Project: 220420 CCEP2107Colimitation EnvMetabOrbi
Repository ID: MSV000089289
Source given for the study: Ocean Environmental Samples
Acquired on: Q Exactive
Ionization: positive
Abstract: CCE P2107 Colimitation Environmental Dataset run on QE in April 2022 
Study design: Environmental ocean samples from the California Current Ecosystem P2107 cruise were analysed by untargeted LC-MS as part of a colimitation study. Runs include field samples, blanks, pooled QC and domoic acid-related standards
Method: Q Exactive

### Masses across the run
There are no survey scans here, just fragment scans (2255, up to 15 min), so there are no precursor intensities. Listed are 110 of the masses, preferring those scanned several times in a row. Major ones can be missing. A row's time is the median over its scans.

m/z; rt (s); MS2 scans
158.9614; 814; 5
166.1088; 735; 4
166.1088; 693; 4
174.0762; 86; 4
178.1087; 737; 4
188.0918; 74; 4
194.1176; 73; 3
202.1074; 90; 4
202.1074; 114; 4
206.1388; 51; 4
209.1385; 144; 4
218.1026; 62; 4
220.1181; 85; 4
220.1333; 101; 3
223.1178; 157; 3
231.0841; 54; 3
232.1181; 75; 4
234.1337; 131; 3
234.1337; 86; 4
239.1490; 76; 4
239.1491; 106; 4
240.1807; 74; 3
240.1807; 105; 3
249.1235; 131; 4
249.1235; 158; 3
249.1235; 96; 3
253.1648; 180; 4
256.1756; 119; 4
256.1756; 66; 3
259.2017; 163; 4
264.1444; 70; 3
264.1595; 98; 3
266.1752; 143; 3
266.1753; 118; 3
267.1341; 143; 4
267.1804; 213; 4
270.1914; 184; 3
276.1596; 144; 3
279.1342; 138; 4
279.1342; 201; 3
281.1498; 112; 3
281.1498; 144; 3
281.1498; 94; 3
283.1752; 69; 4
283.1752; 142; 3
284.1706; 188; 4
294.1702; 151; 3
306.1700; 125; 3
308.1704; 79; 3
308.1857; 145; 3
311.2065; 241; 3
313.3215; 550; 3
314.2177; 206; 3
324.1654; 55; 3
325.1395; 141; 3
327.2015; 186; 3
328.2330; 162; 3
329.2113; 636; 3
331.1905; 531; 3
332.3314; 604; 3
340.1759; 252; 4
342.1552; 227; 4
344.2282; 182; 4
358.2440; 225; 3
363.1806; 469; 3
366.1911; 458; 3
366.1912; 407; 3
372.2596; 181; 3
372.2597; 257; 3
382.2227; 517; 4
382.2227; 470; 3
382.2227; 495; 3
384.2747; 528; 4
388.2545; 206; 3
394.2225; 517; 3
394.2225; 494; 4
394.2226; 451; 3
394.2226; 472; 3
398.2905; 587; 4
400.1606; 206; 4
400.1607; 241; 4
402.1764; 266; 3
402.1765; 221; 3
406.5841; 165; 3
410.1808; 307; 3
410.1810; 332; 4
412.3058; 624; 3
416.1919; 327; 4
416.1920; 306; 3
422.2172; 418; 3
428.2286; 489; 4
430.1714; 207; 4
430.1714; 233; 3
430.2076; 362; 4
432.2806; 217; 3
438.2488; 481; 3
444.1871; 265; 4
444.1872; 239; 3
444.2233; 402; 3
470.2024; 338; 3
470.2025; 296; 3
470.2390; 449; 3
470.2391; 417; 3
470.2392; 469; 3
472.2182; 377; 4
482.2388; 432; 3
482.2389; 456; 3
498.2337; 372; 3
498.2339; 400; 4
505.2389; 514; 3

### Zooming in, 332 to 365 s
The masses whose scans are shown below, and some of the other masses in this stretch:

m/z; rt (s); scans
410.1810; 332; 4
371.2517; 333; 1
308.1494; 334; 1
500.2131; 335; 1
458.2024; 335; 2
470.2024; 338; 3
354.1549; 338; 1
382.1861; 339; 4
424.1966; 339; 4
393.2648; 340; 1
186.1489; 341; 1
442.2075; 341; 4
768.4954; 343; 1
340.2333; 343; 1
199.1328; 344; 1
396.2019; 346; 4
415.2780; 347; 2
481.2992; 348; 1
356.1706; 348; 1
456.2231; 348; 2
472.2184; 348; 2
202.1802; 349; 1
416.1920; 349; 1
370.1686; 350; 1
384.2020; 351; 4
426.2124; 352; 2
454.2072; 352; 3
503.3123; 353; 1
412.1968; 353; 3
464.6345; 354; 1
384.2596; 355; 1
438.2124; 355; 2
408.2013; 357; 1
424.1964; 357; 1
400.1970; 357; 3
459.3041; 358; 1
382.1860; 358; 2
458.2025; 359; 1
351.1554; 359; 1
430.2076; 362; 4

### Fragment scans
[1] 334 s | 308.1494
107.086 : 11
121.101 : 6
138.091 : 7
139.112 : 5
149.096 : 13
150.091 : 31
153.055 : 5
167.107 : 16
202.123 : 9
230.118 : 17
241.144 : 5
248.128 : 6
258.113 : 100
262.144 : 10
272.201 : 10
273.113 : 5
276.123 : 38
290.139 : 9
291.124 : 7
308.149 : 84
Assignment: C16H22NO5+; most likely C16H21NO5 as [M+H]+. No structure assigned.
Peaks:
308.149 C16H22NO5+ (precursor)
291.124 C16H19O5+ (loss of NH3)
290.139 C16H20NO4+ (loss of H2O)
276.123 C15H18NO4+ (loss of CH4O)
273.113 C16H17O4+ (loss of H2O + NH3)
262.144 C15H20NO3+ (loss of CH2O2)
258.113 C15H16NO3+
248.128 C14H18NO3+ (loss of C2H4O2)
241.144 C13H21O4+ (loss of C3HNO)
230.118 C14H16NO2+ (loss of C2H6O3)
202.123 C13H16NO+ (loss of C3H6O4)
167.107 C10H15O2+ (loss of C6H7NO3)
153.055 C8H9O3+ (loss of C8H13NO2)
150.091 C9H12NO+ (loss of C7H10O4)
149.096 C10H13O+ (loss of C6H9NO4)
139.112 C9H15O+ (loss of C7H7NO4)
138.091 C8H12NO+ (loss of C8H10O4)
121.101 C9H13+ (loss of C7H9NO5)
107.086 C8H11+

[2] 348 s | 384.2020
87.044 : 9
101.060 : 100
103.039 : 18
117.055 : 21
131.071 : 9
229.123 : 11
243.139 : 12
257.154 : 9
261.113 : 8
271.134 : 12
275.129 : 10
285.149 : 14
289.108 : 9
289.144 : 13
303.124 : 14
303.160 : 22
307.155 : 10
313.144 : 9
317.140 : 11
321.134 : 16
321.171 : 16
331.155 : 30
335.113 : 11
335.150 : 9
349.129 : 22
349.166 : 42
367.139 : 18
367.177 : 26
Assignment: C19H30NO7+; most likely C19H26O7 as [M+NH4]+. No structure assigned.
Peaks:
367.177 C19H27O7+ (loss of NH3)
349.166 C19H25O6+ (loss of H2O + NH3)
335.150 C18H23O6+
331.155 C19H23O5+ (loss of 2 H2O + NH3)
321.171 C18H25O5+ (loss of CH5NO2)
321.134 C17H21O6+
317.140 C18H21O5+
313.144 C19H21O4+
307.155 C17H23O5+ (loss of C2H7NO2)
303.160 C18H23O4+
303.124 C17H19O5+
289.144 C17H21O4+
289.108 C16H17O5+
285.149 C18H21O3+
275.129 C16H19O4+
271.134 C17H19O3+
257.154 C17H21O2+
243.139 C16H19O2+
131.071 C6H11O3+
117.055 C5H9O3+
103.039 C4H7O3+
101.060 C5H9O2+
87.044 C4H7O2+

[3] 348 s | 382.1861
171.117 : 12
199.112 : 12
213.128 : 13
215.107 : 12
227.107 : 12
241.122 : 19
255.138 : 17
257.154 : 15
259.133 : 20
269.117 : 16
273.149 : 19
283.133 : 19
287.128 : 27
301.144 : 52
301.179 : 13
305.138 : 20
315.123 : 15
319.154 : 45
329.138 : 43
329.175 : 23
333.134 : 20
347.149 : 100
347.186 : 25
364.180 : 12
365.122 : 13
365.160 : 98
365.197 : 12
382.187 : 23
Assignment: C19H28NO7+; most likely C19H24O7 as [M+NH4]+. No structure assigned.
Peaks:
382.187 C19H28NO7+ (precursor)
365.160 C19H25O7+ (loss of NH3)
347.149 C19H23O6+ (loss of H2O + NH3)
333.134 C18H21O6+
329.138 C19H21O5+ (loss of 2 H2O + NH3)
319.154 C18H23O5+ (loss of CH5NO2)
315.123 C18H19O5+
305.138 C17H21O5+ (loss of C2H7NO2)
301.144 C18H21O4+
287.128 C17H19O4+
283.133 C18H19O3+
273.149 C17H21O3+ (loss of C2H7NO4)
269.117 C17H17O3+
259.133 C16H19O3+ (loss of C3H9NO4)
257.154 C17H21O2+ (loss of C2H7NO5)
255.138 C17H19O2+
241.122 C16H17O2+
215.107 C14H15O2+ (loss of C5H13NO5)
213.128 C15H17O+ (loss of C4H11NO6)
199.112 C14H15O+ (loss of C5H13NO6)
171.117 C13H15+

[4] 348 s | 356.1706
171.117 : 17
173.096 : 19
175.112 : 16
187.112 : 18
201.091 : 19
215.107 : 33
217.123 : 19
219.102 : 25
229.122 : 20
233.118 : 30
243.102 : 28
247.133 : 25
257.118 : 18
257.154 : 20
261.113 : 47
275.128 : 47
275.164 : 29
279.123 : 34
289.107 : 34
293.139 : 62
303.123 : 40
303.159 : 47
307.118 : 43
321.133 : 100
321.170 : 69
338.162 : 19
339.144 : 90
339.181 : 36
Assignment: C17H26NO7+; most likely C17H22O7 as [M+NH4]+. No structure assigned.
Peaks:
339.144 C17H23O7+ (loss of NH3)
321.133 C17H21O6+ (loss of H2O + NH3)
307.118 C16H19O6+
303.123 C17H19O5+ (loss of 2 H2O + NH3)
293.139 C16H21O5+ (loss of CH5NO2)
289.107 C16H17O5+
279.123 C15H19O5+ (loss of C2H7NO2)
275.128 C16H19O4+
261.113 C15H17O4+
257.118 C16H17O3+
247.133 C15H19O3+ (loss of C2H7NO4)
243.102 C15H15O3+
233.118 C14H17O3+ (loss of C3H9NO4)
229.122 C15H17O2+
219.102 C13H15O3+ (loss of C4H11NO4)
217.123 C14H17O2+ (loss of C3H9NO5)
215.107 C14H15O2+
187.112 C13H15O+ (loss of C4H11NO6)
175.112 C12H15O+ (loss of C5H11NO6)
173.096 C12H13O+ (loss of C5H13NO6)
171.117 C13H15+ (loss of C4H11NO7)

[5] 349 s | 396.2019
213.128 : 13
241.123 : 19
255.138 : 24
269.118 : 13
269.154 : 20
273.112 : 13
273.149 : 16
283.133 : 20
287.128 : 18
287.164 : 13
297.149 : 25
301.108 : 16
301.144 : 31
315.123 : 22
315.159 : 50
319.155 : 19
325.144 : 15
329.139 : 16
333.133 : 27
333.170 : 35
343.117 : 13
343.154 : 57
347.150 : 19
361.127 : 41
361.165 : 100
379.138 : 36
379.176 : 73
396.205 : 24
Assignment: C20H30NO7+; most likely C20H26O7 as [M+NH4]+. No structure assigned.
Peaks:
396.205 C20H30NO7+ (precursor)
379.176 C20H27O7+ (loss of NH3)
361.165 C20H25O6+ (loss of H2O + NH3)
347.150 C19H23O6+
343.154 C20H23O5+ (loss of 2 H2O + NH3)
333.170 C19H25O5+ (loss of CH5NO2)
333.133 C18H21O6+
329.139 C19H21O5+
325.144 C20H21O4+
319.155 C18H23O5+ (loss of C2H7NO2)
315.159 C19H23O4+
315.123 C18H19O5+
301.144 C18H21O4+
301.108 C17H17O5+
297.149 C19H21O3+
287.164 C18H23O3+ (loss of C2H7NO4)
287.128 C17H19O4+
283.133 C18H19O3+
273.149 C17H21O3+ (loss of C3H9NO4)
269.154 C18H21O2+
269.118 C17H17O3+
255.138 C17H19O2+
213.128 C15H17O+ (loss of C5H13NO6)

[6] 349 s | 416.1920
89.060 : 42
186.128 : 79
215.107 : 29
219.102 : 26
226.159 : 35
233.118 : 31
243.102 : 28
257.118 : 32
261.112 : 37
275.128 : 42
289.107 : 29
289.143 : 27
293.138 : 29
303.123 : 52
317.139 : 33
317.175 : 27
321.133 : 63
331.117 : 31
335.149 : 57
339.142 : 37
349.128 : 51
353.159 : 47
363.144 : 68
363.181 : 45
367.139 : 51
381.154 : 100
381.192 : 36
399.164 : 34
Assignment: Composition C19H30NO9+; not identified further.
Peaks:
399.164 C19H27O9+ (loss of NH3)
381.154 C19H25O8+ (loss of H2O + NH3)
367.139 C18H23O8+
363.144 C19H23O7+ (loss of 2 H2O + NH3)
353.159 C18H25O7+ (loss of CH5NO2)
349.128 C18H21O7+
335.149 C18H23O6+
331.117 C18H19O6+
321.133 C17H21O6+
317.139 C18H21O5+
303.123 C17H19O5+
293.138 C16H21O5+ (loss of C3H9NO4)
289.143 C17H21O4+
289.107 C16H17O5+
275.128 C16H19O4+
257.118 C16H17O3+
233.118 C14H17O3+ (loss of C5H13NO6)
226.159 C16H20N+
219.102 C13H15O3+ (loss of C6H15NO6)
215.107 C14H15O2+
186.128 C13H16N+
89.060 C4H9O2+

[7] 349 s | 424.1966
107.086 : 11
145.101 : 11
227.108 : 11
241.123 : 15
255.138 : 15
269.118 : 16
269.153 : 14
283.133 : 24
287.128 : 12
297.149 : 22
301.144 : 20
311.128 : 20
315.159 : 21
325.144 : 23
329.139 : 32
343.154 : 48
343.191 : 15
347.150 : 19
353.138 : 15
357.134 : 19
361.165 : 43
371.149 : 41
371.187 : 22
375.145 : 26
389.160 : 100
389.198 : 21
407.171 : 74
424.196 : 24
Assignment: Composition C21H30NO8+; not identified further.
Peaks:
424.196 C21H30NO8+ (precursor)
407.171 C21H27O8+ (loss of NH3)
389.160 C21H25O7+ (loss of H2O + NH3)
375.145 C20H23O7+
371.149 C21H23O6+ (loss of 2 H2O + NH3)
361.165 C20H25O6+ (loss of CH5NO2)
357.134 C20H21O6+
353.138 C21H21O5+
347.150 C19H23O6+ (loss of C2H7NO2)
343.154 C20H23O5+
329.139 C19H21O5+
325.144 C20H21O4+
315.159 C19H23O4+ (loss of C2H7NO4)
311.128 C19H19O4+
301.144 C18H21O4+ (loss of C3H9NO4)
297.149 C19H21O3+
287.128 C17H19O4+ (loss of C4H11NO4)
283.133 C18H19O3+
269.153 C18H21O2+ (loss of C3H9NO6)
255.138 C17H19O2+ (loss of C4H11NO6)
241.123 C16H17O2+ (loss of C5H13NO6)
227.108 C15H15O2+ (loss of C6H15NO6)
145.101 C11H13+
107.086 C8H11+

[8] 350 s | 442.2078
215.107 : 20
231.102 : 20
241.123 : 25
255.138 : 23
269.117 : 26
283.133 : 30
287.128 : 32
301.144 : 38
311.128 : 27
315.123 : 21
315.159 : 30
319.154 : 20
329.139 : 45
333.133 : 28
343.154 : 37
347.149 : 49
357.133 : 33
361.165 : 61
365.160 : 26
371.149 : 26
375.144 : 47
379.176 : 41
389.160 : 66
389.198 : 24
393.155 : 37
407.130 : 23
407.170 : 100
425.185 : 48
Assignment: C21H32NO9+; most likely C21H28O9 as [M+NH4]+. No structure assigned.
Peaks:
407.170 C21H27O8+ (loss of H2O + NH3)
393.155 C20H25O8+
389.160 C21H25O7+ (loss of 2 H2O + NH3)
379.176 C20H27O7+ (loss of CH5NO2)
375.144 C20H23O7+
371.149 C21H23O6+
365.160 C19H25O7+ (loss of C2H7NO2)
361.165 C20H25O6+
357.133 C20H21O6+
347.149 C19H23O6+
343.154 C20H23O5+
333.133 C18H21O6+
329.139 C19H21O5+
319.154 C18H23O5+ (loss of C3H9NO4)
315.159 C19H23O4+
315.123 C18H19O5+
311.128 C19H19O4+
301.144 C18H21O4+
283.133 C18H19O3+
241.123 C16H17O2+
231.102 C14H15O3+
215.107 C14H15O2+

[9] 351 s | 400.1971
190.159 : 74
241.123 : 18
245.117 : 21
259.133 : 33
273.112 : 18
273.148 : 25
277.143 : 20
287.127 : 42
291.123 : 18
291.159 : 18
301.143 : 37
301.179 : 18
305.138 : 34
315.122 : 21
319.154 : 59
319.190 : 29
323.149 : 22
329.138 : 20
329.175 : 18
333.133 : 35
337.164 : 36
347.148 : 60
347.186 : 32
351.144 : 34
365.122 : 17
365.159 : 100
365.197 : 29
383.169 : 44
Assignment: Composition C19H30NO8+; not identified further.
Peaks:
383.169 C19H27O8+ (loss of NH3)
365.159 C19H25O7+ (loss of H2O + NH3)
351.144 C18H23O7+
337.164 C18H25O6+ (loss of CH5NO2)
333.133 C18H21O6+
323.149 C17H23O6+ (loss of C2H7NO2)
319.154 C18H23O5+
315.122 C18H19O5+
305.138 C17H21O5+
301.143 C18H21O4+
291.159 C17H23O4+ (loss of C2H7NO4)
291.123 C16H19O5+
287.127 C17H19O4+
277.143 C16H21O4+ (loss of C3H9NO4)
273.148 C17H21O3+
273.112 C16H17O4+
259.133 C16H19O3+
241.123 C16H17O2+
190.159 C13H20N+

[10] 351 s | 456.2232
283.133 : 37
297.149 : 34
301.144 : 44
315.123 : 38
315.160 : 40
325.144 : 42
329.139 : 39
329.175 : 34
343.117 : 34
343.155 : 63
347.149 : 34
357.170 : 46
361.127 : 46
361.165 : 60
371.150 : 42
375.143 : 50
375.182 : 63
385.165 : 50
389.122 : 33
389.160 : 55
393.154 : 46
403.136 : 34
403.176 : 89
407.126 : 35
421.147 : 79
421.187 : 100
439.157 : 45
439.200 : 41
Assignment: C22H34NO9+; most likely C22H30O9 as [M+NH4]+. No structure assigned.
Peaks:
421.187 C22H29O8+ (loss of H2O + NH3)
403.176 C22H27O7+ (loss of 2 H2O + NH3)
393.154 C20H25O8+
389.160 C21H25O7+
385.165 C22H25O6+
375.182 C21H27O6+
375.143 C20H23O7+
371.150 C21H23O6+
361.165 C20H25O6+
357.170 C21H25O5+
347.149 C19H23O6+
343.155 C20H23O5+
343.117 C19H19O6+
329.175 C20H25O4+
329.139 C19H21O5+
325.144 C20H21O4+
315.160 C19H23O4+
297.149 C19H21O3+

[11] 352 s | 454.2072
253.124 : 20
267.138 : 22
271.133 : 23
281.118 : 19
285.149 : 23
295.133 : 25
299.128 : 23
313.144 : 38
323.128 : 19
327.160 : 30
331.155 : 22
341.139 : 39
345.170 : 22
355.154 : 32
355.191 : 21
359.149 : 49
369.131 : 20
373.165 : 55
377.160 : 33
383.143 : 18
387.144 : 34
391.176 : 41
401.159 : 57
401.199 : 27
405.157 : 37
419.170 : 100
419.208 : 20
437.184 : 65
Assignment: C22H32NO9+; most likely C22H28O9 as [M+NH4]+. No structure assigned.
Peaks:
419.170 C22H27O8+ (loss of H2O + NH3)
401.159 C22H25O7+ (loss of 2 H2O + NH3)
391.176 C21H27O7+ (loss of CH5NO2)
387.144 C21H23O7+
377.160 C20H25O7+ (loss of C2H7NO2)
373.165 C21H25O6+
359.149 C20H23O6+
355.154 C21H23O5+
345.170 C20H25O5+ (loss of C2H7NO4)
341.139 C20H21O5+
331.155 C19H23O5+ (loss of C3H9NO4)
327.160 C20H23O4+
323.128 C20H19O4+
313.144 C19H21O4+
295.133 C19H19O3+
285.149 C18H21O3+ (loss of C4H11NO6)
271.133 C17H19O3+ (loss of C5H13NO6)

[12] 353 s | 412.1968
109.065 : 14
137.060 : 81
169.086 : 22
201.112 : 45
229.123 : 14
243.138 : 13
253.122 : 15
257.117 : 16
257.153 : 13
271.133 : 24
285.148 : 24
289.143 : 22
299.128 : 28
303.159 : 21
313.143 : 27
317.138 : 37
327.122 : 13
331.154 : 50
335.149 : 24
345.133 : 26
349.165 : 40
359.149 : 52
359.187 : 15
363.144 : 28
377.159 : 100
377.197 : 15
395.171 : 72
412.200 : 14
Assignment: C20H30NO8+; most likely C20H26O8 as [M+NH4]+. No structure assigned.
Peaks:
412.200 C20H30NO8+ (precursor)
395.171 C20H27O8+ (loss of NH3)
377.159 C20H25O7+ (loss of H2O + NH3)
363.144 C19H23O7+
359.149 C20H23O6+ (loss of 2 H2O + NH3)
349.165 C19H25O6+ (loss of CH5NO2)
345.133 C19H21O6+
335.149 C18H23O6+ (loss of C2H7NO2)
331.154 C19H23O5+
327.122 C19H19O5+
317.138 C18H21O5+
313.143 C19H21O4+
303.159 C18H23O4+ (loss of C2H7NO4)
299.128 C18H19O4+
289.143 C17H21O4+ (loss of C3H9NO4)
285.148 C18H21O3+
271.133 C17H19O3+
257.153 C17H21O2+ (loss of C3H9NO6)
253.122 C17H17O2+
243.138 C16H19O2+ (loss of C4H11NO6)
229.123 C15H17O2+ (loss of C5H13NO6)
201.112 C10H17O4+
169.086 C9H13O3+
137.060 C8H9O2+
109.065 C7H9O+

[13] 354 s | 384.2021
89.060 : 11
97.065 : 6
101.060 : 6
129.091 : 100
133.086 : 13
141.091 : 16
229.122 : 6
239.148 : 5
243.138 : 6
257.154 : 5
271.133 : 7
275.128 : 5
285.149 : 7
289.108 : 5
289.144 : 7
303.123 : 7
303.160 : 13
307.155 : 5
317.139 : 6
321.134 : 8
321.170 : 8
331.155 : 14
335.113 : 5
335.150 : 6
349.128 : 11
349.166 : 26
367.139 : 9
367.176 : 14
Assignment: C19H30NO7+; most likely C19H26O7 as [M+NH4]+. No structure assigned.
Peaks:
367.176 C19H27O7+ (loss of NH3)
349.166 C19H25O6+ (loss of H2O + NH3)
335.150 C18H23O6+
331.155 C19H23O5+ (loss of 2 H2O + NH3)
321.170 C18H25O5+ (loss of CH5NO2)
321.134 C17H21O6+
317.139 C18H21O5+
307.155 C17H23O5+ (loss of C2H7NO2)
303.160 C18H23O4+
303.123 C17H19O5+
289.144 C17H21O4+
289.108 C16H17O5+
285.149 C18H21O3+
275.128 C16H19O4+
271.133 C17H19O3+
257.154 C17H21O2+
243.138 C16H19O2+
239.148 C10H23O6+ (loss of C9H7NO)
141.091 C8H13O2+
133.086 C6H13O3+
129.091 C7H13O2+
101.060 C5H9O2+
97.065 C6H9O+
89.060 C4H9O2+

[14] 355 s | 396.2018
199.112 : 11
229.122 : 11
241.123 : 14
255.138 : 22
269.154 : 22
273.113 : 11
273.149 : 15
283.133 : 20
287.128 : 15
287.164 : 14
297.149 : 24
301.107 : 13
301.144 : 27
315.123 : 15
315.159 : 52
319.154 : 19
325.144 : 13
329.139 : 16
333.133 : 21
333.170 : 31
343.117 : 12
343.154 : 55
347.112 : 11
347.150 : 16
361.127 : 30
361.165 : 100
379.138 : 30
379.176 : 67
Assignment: C20H30NO7+; most likely C20H26O7 as [M+NH4]+. No structure assigned.
Peaks:
379.176 C20H27O7+ (loss of NH3)
361.165 C20H25O6+ (loss of H2O + NH3)
347.150 C19H23O6+
343.154 C20H23O5+ (loss of 2 H2O + NH3)
333.170 C19H25O5+ (loss of CH5NO2)
333.133 C18H21O6+
329.139 C19H21O5+
325.144 C20H21O4+
319.154 C18H23O5+ (loss of C2H7NO2)
315.159 C19H23O4+
315.123 C18H19O5+
301.144 C18H21O4+
301.107 C17H17O5+
297.149 C19H21O3+
287.164 C18H23O3+ (loss of C2H7NO4)
287.128 C17H19O4+
283.133 C18H19O3+
273.149 C17H21O3+ (loss of C3H9NO4)
269.154 C18H21O2+
255.138 C17H19O2+
229.122 C15H17O2+ (loss of C5H13NO5)
199.112 C14H15O+ (loss of C6H15NO6)

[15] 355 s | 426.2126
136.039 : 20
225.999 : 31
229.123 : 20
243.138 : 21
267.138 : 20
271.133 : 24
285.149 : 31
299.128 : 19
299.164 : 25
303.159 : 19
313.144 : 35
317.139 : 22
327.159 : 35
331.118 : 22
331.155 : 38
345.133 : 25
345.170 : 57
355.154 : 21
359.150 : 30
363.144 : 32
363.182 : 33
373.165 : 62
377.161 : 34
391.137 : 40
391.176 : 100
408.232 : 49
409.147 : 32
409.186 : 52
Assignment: Composition C21H32NO8+; not identified further.
Peaks:
409.186 C21H29O8+ (loss of NH3)
391.176 C21H27O7+ (loss of H2O + NH3)
377.161 C20H25O7+
373.165 C21H25O6+ (loss of 2 H2O + NH3)
363.182 C20H27O6+ (loss of CH5NO2)
363.144 C19H23O7+
359.150 C20H23O6+
355.154 C21H23O5+
345.170 C20H25O5+
345.133 C19H21O6+
331.155 C19H23O5+
331.118 C18H19O6+
327.159 C20H23O4+
317.139 C18H21O5+
313.144 C19H21O4+
303.159 C18H23O4+ (loss of C3H9NO4)
299.164 C19H23O3+
299.128 C18H19O4+
285.149 C18H21O3+
267.138 C18H19O2+
243.138 C16H19O2+ (loss of C5H13NO6)
229.123 C15H17O2+ (loss of C6H15NO6)

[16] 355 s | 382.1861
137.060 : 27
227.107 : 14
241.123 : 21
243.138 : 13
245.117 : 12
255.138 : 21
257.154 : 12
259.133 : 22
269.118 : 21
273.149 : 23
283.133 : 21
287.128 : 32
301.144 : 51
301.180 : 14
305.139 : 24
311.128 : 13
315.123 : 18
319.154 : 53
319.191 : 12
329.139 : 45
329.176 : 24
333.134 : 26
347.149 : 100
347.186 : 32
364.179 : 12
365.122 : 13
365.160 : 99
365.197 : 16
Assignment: Composition C19H28NO7+; not identified further.
Peaks:
365.160 C19H25O7+ (loss of NH3)
347.149 C19H23O6+ (loss of H2O + NH3)
333.134 C18H21O6+
329.139 C19H21O5+ (loss of 2 H2O + NH3)
319.154 C18H23O5+ (loss of CH5NO2)
315.123 C18H19O5+
311.128 C19H19O4+
305.139 C17H21O5+ (loss of C2H7NO2)
301.144 C18H21O4+
287.128 C17H19O4+
283.133 C18H19O3+
273.149 C17H21O3+ (loss of C2H7NO4)
269.118 C17H17O3+
259.133 C16H19O3+ (loss of C3H9NO4)
257.154 C17H21O2+ (loss of C2H7NO5)
255.138 C17H19O2+
245.117 C15H17O3+ (loss of C4H11NO4)
243.138 C16H19O2+ (loss of C3H9NO5)
241.123 C16H17O2+
137.060 C8H9O2+

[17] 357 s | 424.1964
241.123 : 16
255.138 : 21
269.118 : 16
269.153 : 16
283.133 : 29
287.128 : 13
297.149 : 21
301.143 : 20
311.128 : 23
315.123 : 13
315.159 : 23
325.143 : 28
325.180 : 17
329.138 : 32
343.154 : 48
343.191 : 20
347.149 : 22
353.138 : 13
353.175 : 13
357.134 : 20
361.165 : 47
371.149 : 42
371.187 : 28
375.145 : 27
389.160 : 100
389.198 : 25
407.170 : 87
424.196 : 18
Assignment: C21H30NO8+; most likely C21H26O8 as [M+NH4]+. No structure assigned.
Peaks:
424.196 C21H30NO8+ (precursor)
407.170 C21H27O8+ (loss of NH3)
389.160 C21H25O7+ (loss of H2O + NH3)
375.145 C20H23O7+
371.149 C21H23O6+ (loss of 2 H2O + NH3)
361.165 C20H25O6+ (loss of CH5NO2)
357.134 C20H21O6+
347.149 C19H23O6+ (loss of C2H7NO2)
343.154 C20H23O5+
329.138 C19H21O5+
325.143 C20H21O4+
315.159 C19H23O4+ (loss of C2H7NO4)
315.123 C18H19O5+
311.128 C19H19O4+
301.143 C18H21O4+ (loss of C3H9NO4)
297.149 C19H21O3+
287.128 C17H19O4+ (loss of C4H11NO4)
283.133 C18H19O3+
269.153 C18H21O2+ (loss of C3H9NO6)
255.138 C17H19O2+ (loss of C4H11NO6)
241.123 C16H17O2+ (loss of C5H13NO6)

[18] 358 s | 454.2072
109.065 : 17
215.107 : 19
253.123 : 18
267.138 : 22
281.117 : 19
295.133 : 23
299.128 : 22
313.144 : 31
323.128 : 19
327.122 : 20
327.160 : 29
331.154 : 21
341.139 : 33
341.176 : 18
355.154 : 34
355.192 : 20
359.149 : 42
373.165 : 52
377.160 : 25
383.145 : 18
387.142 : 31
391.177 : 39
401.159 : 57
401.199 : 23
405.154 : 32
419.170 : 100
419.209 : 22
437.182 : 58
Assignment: C22H32NO9+; most likely C22H28O9 as [M+NH4]+. No structure assigned.
Peaks:
437.182 C22H29O9+ (loss of NH3)
419.170 C22H27O8+ (loss of H2O + NH3)
405.154 C21H25O8+
401.159 C22H25O7+ (loss of 2 H2O + NH3)
391.177 C21H27O7+ (loss of CH5NO2)
377.160 C20H25O7+ (loss of C2H7NO2)
373.165 C21H25O6+
359.149 C20H23O6+
355.154 C21H23O5+
341.176 C21H25O4+
341.139 C20H21O5+
331.154 C19H23O5+ (loss of C3H9NO4)
327.160 C20H23O4+
327.122 C19H19O5+
323.128 C20H19O4+
313.144 C19H21O4+
295.133 C19H19O3+
215.107 C14H15O2+
109.065 C7H9O+

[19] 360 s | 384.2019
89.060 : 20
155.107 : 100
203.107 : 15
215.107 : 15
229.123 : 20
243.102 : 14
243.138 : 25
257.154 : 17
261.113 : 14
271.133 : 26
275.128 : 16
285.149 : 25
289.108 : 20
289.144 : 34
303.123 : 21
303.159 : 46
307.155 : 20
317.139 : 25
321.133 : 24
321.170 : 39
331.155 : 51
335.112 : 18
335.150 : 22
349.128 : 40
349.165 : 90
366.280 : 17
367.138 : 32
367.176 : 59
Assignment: C19H30NO7+; most likely C19H26O7 as [M+NH4]+. No structure assigned.
Peaks:
367.176 C19H27O7+ (loss of NH3)
349.165 C19H25O6+ (loss of H2O + NH3)
335.150 C18H23O6+
331.155 C19H23O5+ (loss of 2 H2O + NH3)
321.170 C18H25O5+ (loss of CH5NO2)
321.133 C17H21O6+
317.139 C18H21O5+
307.155 C17H23O5+ (loss of C2H7NO2)
303.159 C18H23O4+
303.123 C17H19O5+
289.144 C17H21O4+
289.108 C16H17O5+
285.149 C18H21O3+
275.128 C16H19O4+
271.133 C17H19O3+
257.154 C17H21O2+
243.138 C16H19O2+
203.107 C13H15O2+ (loss of C6H15NO5)
155.107 C9H15O2+
89.060 C4H9O2+

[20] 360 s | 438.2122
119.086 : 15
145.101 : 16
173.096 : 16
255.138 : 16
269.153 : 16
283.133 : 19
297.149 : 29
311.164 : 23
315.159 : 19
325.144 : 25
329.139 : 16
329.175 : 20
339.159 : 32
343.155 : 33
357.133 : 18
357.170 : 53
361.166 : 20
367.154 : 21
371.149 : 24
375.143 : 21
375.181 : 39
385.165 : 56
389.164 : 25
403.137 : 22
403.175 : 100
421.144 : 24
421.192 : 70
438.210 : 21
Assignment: C22H32NO8+; most likely C22H28O8 as [M+NH4]+. No structure assigned.
Peaks:
438.210 C22H32NO8+ (precursor)
403.175 C22H27O7+ (loss of H2O + NH3)
385.165 C22H25O6+ (loss of 2 H2O + NH3)
375.181 C21H27O6+ (loss of CH5NO2)
371.149 C21H23O6+
367.154 C22H23O5+
357.170 C21H25O5+
343.155 C20H23O5+
339.159 C21H23O4+
329.175 C20H25O4+ (loss of C2H7NO4)
329.139 C19H21O5+
325.144 C20H21O4+
315.159 C19H23O4+ (loss of C3H9NO4)
311.164 C20H23O3+
297.149 C19H21O3+
269.153 C18H21O2+ (loss of C4H11NO6)
255.138 C17H19O2+ (loss of C5H13NO6)
173.096 C12H13O+
145.101 C11H13+
119.086 C9H11+

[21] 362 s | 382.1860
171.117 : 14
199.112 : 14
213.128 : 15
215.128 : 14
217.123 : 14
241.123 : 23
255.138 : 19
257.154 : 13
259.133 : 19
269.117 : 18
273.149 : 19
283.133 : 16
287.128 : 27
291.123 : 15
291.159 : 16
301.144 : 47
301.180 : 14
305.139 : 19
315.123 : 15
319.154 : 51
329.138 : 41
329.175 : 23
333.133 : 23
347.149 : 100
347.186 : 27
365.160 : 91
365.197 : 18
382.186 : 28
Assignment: Composition C19H28NO7+; not identified further.
Peaks:
382.186 C19H28NO7+ (precursor)
365.160 C19H25O7+ (loss of NH3)
347.149 C19H23O6+ (loss of H2O + NH3)
333.133 C18H21O6+
329.138 C19H21O5+ (loss of 2 H2O + NH3)
319.154 C18H23O5+ (loss of CH5NO2)
315.123 C18H19O5+
305.139 C17H21O5+ (loss of C2H7NO2)
301.144 C18H21O4+
291.159 C17H23O4+ (loss of C2H5NO3)
291.123 C16H19O5+ (loss of C3H9NO2)
287.128 C17H19O4+
283.133 C18H19O3+
273.149 C17H21O3+ (loss of C2H7NO4)
269.117 C17H17O3+
259.133 C16H19O3+ (loss of C3H9NO4)
257.154 C17H21O2+ (loss of C2H7NO5)
255.138 C17H19O2+
241.123 C16H17O2+
217.123 C14H17O2+ (loss of C5H11NO5)
215.128 C11H19O4+ (loss of C8H9NO3)
213.128 C15H17O+ (loss of C4H11NO6)
199.112 C14H15O+ (loss of C5H13NO6)
171.117 C13H15+

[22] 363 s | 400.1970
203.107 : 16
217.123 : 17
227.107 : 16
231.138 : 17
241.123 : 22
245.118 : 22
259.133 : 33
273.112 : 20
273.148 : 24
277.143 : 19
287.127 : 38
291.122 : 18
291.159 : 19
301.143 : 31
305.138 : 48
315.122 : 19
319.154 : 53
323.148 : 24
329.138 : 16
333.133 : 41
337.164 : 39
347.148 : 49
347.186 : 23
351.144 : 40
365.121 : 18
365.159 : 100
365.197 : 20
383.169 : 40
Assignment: C19H30NO8+; most likely C19H26O8 as [M+NH4]+. No structure assigned.
Peaks:
365.159 C19H25O7+ (loss of H2O + NH3)
351.144 C18H23O7+
347.148 C19H23O6+ (loss of 2 H2O + NH3)
337.164 C18H25O6+ (loss of CH5NO2)
333.133 C18H21O6+
329.138 C19H21O5+
323.148 C17H23O6+ (loss of C2H7NO2)
319.154 C18H23O5+
305.138 C17H21O5+
301.143 C18H21O4+
291.159 C17H23O4+ (loss of C2H7NO4)
291.122 C16H19O5+
287.127 C17H19O4+
277.143 C16H21O4+ (loss of C3H9NO4)
273.148 C17H21O3+
273.112 C16H17O4+
259.133 C16H19O3+
241.123 C16H17O2+
231.138 C15H19O2+ (loss of C4H11NO6)
217.123 C14H17O2+ (loss of C5H13NO6)
203.107 C13H15O2+ (loss of C6H15NO6)

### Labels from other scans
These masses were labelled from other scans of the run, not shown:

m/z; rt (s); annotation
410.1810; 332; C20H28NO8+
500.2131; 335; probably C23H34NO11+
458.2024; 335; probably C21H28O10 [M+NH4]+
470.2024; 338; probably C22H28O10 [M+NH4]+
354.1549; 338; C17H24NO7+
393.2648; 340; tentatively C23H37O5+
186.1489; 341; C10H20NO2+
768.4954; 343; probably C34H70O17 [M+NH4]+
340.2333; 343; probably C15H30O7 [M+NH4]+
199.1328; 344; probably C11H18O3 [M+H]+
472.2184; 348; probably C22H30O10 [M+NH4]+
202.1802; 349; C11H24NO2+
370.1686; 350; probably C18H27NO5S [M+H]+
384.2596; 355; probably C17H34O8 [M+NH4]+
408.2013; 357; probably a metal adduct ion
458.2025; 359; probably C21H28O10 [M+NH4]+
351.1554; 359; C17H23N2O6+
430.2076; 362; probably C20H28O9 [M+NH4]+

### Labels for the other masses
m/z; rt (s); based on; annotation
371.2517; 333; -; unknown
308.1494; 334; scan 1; probably C16H21NO5 [M+H]+
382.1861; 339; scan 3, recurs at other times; probably C19H24O7 [M+NH4]+ (perhaps background, or a peak's tail)
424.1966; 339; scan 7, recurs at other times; C21H30NO8+ (perhaps background, or a peak's tail)
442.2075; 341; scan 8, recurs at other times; probably C21H28O9 [M+NH4]+ (perhaps background, or a peak's tail)
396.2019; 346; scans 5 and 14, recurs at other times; probably C20H26O7 [M+NH4]+ (perhaps background, or a peak's tail)
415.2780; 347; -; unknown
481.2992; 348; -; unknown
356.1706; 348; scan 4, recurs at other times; probably C17H22O7 [M+NH4]+ (perhaps background, or a peak's tail)
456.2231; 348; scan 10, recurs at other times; probably C22H30O9 [M+NH4]+ (perhaps background, or a peak's tail)
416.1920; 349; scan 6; C19H30NO9+
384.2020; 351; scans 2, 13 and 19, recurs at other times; probably C19H26O7 [M+NH4]+ (perhaps background, or a peak's tail)
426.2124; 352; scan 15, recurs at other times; C21H32NO8+ (perhaps background, or a peak's tail)
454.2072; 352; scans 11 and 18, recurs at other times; probably C22H28O9 [M+NH4]+ (perhaps background, or a peak's tail)
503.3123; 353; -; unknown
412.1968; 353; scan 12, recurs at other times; probably C20H26O8 [M+NH4]+ (perhaps background, or a peak's tail)
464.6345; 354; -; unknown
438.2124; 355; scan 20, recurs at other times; probably C22H28O8 [M+NH4]+ (perhaps background, or a peak's tail)
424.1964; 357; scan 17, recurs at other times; probably C21H26O8 [M+NH4]+ (perhaps background, or a peak's tail)
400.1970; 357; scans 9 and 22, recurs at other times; probably C19H26O8 [M+NH4]+ (perhaps background, or a peak's tail)
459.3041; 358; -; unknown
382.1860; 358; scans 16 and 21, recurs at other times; C19H28NO7+ (perhaps background, or a peak's tail)